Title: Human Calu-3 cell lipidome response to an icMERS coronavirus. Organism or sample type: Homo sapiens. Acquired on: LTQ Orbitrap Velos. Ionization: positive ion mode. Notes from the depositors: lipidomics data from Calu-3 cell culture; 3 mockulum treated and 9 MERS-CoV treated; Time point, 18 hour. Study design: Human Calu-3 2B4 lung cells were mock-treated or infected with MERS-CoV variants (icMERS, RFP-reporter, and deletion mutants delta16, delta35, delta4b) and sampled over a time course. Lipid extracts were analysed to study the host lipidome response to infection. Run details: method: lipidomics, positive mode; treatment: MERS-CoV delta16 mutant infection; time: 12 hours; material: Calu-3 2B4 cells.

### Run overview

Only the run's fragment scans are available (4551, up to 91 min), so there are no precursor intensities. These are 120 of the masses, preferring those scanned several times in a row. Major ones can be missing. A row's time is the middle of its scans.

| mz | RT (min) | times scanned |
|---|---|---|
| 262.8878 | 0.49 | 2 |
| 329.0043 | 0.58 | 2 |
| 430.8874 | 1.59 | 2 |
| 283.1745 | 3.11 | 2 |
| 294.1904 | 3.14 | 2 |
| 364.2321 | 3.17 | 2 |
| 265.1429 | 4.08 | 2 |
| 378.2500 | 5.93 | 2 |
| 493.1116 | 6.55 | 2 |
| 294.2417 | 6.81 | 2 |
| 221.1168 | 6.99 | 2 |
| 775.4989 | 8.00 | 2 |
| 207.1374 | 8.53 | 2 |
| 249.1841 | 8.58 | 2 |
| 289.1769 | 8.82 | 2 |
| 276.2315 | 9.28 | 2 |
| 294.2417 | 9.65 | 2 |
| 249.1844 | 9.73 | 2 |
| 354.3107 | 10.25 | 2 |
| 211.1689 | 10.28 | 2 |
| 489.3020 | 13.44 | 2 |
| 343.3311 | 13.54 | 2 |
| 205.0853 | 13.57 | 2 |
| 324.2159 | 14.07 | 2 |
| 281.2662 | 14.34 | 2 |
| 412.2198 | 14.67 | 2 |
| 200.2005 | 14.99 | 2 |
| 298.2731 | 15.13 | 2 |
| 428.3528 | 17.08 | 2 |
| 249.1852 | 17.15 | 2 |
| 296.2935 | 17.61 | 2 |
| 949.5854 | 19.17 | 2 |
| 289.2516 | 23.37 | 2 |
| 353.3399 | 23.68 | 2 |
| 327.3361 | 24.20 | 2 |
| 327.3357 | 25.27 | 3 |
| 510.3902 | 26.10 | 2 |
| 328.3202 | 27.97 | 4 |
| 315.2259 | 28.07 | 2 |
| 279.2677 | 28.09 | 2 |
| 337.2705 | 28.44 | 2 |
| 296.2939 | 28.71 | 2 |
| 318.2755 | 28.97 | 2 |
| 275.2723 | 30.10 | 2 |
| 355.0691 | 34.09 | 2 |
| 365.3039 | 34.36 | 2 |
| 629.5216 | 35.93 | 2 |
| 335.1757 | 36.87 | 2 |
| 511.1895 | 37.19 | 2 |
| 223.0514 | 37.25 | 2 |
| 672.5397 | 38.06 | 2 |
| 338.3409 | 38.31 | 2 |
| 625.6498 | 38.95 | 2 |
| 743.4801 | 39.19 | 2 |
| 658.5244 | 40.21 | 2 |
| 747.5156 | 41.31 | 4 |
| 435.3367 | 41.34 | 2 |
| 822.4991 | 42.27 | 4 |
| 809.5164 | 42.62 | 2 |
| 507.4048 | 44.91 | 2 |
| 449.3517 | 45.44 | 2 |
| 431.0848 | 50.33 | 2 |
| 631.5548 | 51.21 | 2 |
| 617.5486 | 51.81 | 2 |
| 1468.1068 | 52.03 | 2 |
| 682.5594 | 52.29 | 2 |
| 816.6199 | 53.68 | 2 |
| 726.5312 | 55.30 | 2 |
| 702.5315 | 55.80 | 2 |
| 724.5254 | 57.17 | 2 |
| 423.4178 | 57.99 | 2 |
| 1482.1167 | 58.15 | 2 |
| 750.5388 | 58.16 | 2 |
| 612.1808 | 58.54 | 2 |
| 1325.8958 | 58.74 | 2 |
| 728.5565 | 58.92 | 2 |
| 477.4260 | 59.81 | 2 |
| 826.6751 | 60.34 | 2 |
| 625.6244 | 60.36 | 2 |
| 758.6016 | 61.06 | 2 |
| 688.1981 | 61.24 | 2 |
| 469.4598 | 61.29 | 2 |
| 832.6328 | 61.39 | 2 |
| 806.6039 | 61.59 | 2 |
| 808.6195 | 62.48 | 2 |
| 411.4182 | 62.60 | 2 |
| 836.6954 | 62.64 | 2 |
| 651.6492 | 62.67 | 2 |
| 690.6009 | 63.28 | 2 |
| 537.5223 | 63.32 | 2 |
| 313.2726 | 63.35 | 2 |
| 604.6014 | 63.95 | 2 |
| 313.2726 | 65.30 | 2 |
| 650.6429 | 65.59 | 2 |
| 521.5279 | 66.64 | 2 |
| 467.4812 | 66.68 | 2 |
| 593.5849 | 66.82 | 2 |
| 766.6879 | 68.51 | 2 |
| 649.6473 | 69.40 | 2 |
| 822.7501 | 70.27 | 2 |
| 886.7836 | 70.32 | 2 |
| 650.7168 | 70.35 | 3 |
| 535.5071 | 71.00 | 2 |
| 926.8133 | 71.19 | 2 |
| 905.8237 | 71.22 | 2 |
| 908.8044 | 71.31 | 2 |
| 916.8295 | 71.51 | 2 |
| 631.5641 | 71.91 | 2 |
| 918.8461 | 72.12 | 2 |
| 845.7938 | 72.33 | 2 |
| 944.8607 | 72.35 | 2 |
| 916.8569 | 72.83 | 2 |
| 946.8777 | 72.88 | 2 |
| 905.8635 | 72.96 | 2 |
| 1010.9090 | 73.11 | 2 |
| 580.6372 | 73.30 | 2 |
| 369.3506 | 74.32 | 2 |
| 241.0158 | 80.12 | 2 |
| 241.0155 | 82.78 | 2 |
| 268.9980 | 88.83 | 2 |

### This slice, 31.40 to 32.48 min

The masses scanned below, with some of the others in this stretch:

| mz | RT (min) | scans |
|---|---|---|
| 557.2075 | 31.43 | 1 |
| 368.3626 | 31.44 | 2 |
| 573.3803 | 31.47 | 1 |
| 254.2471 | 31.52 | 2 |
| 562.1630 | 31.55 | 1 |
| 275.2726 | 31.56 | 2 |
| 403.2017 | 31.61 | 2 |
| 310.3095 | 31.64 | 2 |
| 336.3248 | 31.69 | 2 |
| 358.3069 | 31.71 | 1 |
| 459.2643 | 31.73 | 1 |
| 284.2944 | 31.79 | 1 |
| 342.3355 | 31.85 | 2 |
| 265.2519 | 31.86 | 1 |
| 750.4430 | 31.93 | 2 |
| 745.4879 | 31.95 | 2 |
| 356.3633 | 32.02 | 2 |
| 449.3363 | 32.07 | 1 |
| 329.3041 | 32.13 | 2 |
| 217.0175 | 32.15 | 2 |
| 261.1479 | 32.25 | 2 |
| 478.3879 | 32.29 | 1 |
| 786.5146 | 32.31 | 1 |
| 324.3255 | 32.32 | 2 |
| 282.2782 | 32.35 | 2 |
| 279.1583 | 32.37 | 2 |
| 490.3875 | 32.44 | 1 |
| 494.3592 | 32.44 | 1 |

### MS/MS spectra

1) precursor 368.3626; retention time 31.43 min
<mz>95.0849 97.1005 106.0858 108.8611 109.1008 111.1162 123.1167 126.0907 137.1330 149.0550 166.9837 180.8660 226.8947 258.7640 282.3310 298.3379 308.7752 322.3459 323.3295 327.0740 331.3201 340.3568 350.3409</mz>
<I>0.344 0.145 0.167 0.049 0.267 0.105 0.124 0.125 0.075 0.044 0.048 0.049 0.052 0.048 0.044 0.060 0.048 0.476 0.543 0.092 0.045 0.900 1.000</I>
By mass alone: 126.0907 C7H12NO+, 109.1008 C8H13+, 106.0858 C4H12NO2+, 97.1005 C7H13+, 95.0849 C7H11+.

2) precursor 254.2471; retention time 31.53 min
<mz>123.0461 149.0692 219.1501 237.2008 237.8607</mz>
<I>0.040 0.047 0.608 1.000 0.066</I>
Composition C16H32NO+; not identified further. A better scan would help confirm this. Much of the strong signal is not assigned to this ion.

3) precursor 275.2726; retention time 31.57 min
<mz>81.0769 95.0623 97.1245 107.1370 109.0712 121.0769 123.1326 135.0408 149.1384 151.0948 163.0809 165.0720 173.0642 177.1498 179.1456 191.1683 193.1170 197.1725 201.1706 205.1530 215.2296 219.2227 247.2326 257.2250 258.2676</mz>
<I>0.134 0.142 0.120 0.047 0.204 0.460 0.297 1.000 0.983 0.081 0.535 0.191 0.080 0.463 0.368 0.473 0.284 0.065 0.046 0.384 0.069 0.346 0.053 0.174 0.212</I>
Composition C20H35+; not identified further. A better scan would help confirm this. Much of the strong signal is not assigned to this ion.

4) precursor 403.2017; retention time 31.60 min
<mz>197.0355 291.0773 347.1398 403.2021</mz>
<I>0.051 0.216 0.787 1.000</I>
Neutral losses: C4H8 to 347.1398. Best ion formula, uncertain: C23H32O4P+.
Structure candidates for C23H31O4P [M+H]+, most likely first:
  Cc1cc2c(c(C(C)(C)C)c1)OP(=O)(O)Oc1c(cc(C)cc1C(C)(C)C)C2 27%
  none of these 73%

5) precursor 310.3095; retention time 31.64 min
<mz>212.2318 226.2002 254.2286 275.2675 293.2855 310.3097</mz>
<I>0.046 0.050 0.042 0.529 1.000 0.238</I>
Best ion formula, uncertain: C20H40NO+.

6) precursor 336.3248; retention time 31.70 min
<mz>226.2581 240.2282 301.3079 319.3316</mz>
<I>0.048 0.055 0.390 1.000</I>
Best ion formula, uncertain: C22H42NO+. A better scan would help confirm this. Much of the strong signal is not assigned to this ion.

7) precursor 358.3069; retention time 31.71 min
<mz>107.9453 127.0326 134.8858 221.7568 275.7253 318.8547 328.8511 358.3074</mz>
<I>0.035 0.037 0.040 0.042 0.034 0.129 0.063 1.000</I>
Composition C22H41NNaO+; not identified further. This ion alone may not settle the call.

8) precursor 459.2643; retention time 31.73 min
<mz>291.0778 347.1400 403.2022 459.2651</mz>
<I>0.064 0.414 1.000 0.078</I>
Neutral losses: C4H8 to 403.2022. Best ion formula, uncertain: C27H40O4P+.

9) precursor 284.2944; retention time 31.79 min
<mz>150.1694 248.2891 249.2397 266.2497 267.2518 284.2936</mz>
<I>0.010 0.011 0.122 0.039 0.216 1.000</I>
Best ion formula, uncertain: C18H38NO+. A better scan would help confirm this.

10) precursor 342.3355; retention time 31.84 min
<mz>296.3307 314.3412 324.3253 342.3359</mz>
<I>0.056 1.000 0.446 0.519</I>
Neutral losses: H2O to 324.3253, CO to 314.3412. Ion C21H44NO2+, likely [M+H]+ of C21H43NO2; structure open.

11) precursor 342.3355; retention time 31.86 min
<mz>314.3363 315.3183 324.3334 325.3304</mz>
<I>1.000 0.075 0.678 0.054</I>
Best ion formula, uncertain: C21H44NO2+.

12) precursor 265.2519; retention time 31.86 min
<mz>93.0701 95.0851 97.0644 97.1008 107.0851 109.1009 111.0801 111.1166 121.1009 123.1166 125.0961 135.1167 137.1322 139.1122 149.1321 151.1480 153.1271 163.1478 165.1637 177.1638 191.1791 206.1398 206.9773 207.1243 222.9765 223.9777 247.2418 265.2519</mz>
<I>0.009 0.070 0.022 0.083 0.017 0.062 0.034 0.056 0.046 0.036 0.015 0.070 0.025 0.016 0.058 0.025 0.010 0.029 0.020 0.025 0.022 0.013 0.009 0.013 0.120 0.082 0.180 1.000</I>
Composition C18H33O+; not identified further.

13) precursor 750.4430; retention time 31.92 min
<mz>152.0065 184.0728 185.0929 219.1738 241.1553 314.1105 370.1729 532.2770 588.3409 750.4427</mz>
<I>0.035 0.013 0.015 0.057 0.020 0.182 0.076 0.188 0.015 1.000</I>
Ion C44H61N3NaO6+, likely [M+Na]+ of C44H61N3O6; structure open.
Structure candidates for C44H61N3O6 [M+Na]+, most likely first:
  CC(C)(C)c1cc(Cn2c(=O)n(Cc3cc(C(C)(C)C)c(O)c(C(C)(C)C)c3)c(=O)n(Cc3cc(C(C)(C)C)c(O)c(C(C)(C)C)c3)c2=O)ccc1O 24%
  CCCCc1cc(O)ccc1Cn1c(=O)n(Cc2cc(CCCC)c(O)c(CCCC)c2)c(=O)n(Cc2cc(CCCC)c(O)c(CCCC)c2)c1=O 3%
  none of these 73%

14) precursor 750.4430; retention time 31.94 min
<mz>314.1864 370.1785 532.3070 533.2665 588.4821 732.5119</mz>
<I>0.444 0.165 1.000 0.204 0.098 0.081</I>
Ion C44H61N3NaO6+, likely [M+Na]+ of C44H61N3O6; structure open. A better scan would help confirm this.
Structure candidates for C44H61N3O6 [M+Na]+, most likely first:
  CC(C)(C)c1cc(Cn2c(=O)n(Cc3cc(C(C)(C)C)c(O)c(C(C)(C)C)c3)c(=O)n(Cc3cc(C(C)(C)C)c(O)c(C(C)(C)C)c3)c2=O)ccc1O 17%
  none of these 83%

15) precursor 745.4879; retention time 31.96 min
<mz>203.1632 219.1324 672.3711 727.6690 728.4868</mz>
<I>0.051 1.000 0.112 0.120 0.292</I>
Elutes with scan 13, and the two masses fit one molecule, C44H61N3O6, as [M+Na]+ there and [M+NH4]+ here. The ion is then C44H65N4O6+.

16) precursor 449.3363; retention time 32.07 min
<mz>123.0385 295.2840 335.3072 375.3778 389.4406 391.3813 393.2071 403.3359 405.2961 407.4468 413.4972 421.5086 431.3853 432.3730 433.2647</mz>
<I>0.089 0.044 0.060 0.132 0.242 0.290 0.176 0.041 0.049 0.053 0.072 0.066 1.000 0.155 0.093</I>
Best ion formula, uncertain: C26H45N2O4+. A better scan would help confirm this. Much of the strong signal is not assigned to this ion.

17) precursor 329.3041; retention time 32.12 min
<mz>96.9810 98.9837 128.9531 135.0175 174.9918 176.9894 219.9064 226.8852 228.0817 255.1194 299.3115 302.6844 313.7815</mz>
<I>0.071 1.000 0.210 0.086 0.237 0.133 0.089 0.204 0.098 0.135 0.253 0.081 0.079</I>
Best ion formula, uncertain: C20H41O3+. A better scan would help confirm this.

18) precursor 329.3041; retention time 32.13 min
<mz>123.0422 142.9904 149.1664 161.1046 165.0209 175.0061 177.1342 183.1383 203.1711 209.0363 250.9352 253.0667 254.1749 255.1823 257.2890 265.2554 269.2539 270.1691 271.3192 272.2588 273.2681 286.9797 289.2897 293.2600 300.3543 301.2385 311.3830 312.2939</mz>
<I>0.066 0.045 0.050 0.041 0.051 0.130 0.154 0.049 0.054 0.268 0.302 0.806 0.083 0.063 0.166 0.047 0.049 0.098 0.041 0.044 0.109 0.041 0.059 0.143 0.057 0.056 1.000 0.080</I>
Best ion formula, uncertain: C20H41O3+. Much of the strong signal is not assigned to this ion.

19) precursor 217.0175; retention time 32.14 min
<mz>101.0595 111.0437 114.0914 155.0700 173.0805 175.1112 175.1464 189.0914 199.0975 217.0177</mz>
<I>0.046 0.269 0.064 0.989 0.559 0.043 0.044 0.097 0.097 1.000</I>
By mass alone: 111.0437 C6H7O2+.

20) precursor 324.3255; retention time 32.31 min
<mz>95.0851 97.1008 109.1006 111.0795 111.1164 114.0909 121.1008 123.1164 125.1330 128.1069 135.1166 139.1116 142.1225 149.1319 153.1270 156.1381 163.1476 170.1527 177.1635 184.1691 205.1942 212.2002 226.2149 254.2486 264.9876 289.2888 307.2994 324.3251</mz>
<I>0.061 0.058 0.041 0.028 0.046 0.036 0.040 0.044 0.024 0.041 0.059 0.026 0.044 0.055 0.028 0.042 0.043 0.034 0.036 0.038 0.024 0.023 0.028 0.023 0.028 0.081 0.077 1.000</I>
Neutral losses: NH3 to 307.2994, H2O + NH3 to 289.2888. Ion C21H42NO+, likely [M+H]+ of C21H41NO; structure open. Likely class: Fatty Acyls.

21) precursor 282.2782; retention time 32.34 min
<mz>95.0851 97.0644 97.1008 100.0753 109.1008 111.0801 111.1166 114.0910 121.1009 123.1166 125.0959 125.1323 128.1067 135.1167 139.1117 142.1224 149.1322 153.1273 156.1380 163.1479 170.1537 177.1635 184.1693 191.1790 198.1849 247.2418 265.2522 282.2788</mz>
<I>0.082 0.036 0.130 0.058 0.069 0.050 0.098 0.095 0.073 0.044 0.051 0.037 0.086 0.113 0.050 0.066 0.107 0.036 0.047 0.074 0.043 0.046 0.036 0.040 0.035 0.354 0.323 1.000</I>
Lipid FA 18:1 amide (C18H35NO, [M+H]+), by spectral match.

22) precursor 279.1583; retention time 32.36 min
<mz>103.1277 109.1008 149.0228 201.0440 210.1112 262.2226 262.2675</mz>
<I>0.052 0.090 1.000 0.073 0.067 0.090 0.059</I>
Ion C16H23O4+, likely [M+H]+ of C16H22O4; structure open.

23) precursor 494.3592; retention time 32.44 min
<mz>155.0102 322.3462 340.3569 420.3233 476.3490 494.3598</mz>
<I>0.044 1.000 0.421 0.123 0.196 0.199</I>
Lipid LPE O-20:1 (C25H52NO6P, [M+H]+); chains and positions are not fixed.

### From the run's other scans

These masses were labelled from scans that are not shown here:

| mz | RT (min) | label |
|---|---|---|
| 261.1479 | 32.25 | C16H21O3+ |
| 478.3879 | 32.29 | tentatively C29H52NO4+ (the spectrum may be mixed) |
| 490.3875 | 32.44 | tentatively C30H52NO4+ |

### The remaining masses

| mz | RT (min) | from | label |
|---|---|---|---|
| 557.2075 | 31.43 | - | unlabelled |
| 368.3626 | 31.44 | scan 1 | unlabelled |
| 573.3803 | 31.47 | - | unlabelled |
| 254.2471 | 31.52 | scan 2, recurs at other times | probably C16H32NO+ (the spectrum may be mixed) (perhaps background, or a peak's tail) |
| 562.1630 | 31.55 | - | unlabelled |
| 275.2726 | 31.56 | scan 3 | probably C20H35+ (the spectrum may be mixed) |
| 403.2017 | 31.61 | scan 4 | tentatively C23H32O4P+ |
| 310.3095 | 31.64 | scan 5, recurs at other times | tentatively C20H40NO+ (perhaps background, or a peak's tail) |
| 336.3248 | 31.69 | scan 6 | tentatively C22H42NO+ (the spectrum may be mixed) |
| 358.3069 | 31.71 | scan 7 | probably C22H41NNaO+ |
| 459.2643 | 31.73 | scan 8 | tentatively C27H40O4P+ |
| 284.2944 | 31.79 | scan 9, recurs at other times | tentatively C18H38NO+ (perhaps background, or a peak's tail) |
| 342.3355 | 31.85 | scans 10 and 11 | probably C21H43NO2 [M+H]+ |
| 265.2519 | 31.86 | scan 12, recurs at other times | C18H33O+ (perhaps background, or a peak's tail) |
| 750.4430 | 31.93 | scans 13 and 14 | probably C44H61N3O6 [M+Na]+ |
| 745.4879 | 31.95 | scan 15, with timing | probably [M+NH4]+ of the molecule that gives 750.4430 (C44H61N3O6) |
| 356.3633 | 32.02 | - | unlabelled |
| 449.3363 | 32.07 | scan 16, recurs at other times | tentatively C26H45N2O4+ (the spectrum may be mixed) (perhaps background, or a peak's tail) |
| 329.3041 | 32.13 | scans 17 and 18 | tentatively C20H41O3+ |
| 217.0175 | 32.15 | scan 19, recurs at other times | unlabelled (perhaps background, or a peak's tail) |
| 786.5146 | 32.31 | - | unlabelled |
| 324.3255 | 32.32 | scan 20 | probably C21H41NO [M+H]+ |
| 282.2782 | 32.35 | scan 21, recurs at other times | putatively FA 18:1 amide, C18H35NO [M+H]+, usually a lab contaminant (perhaps background, or a peak's tail) |
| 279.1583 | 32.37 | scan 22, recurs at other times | probably C16H22O4 [M+H]+ (perhaps background, or a peak's tail) |
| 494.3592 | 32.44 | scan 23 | LPE O-20:1, C25H52NO6P [M+H]+ |

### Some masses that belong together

- At 31.93 min, 2 masses probably come from one molecule, C44H61N3O6: 750.4430 [M+Na]+ and 745.4879 [M+NH4]+.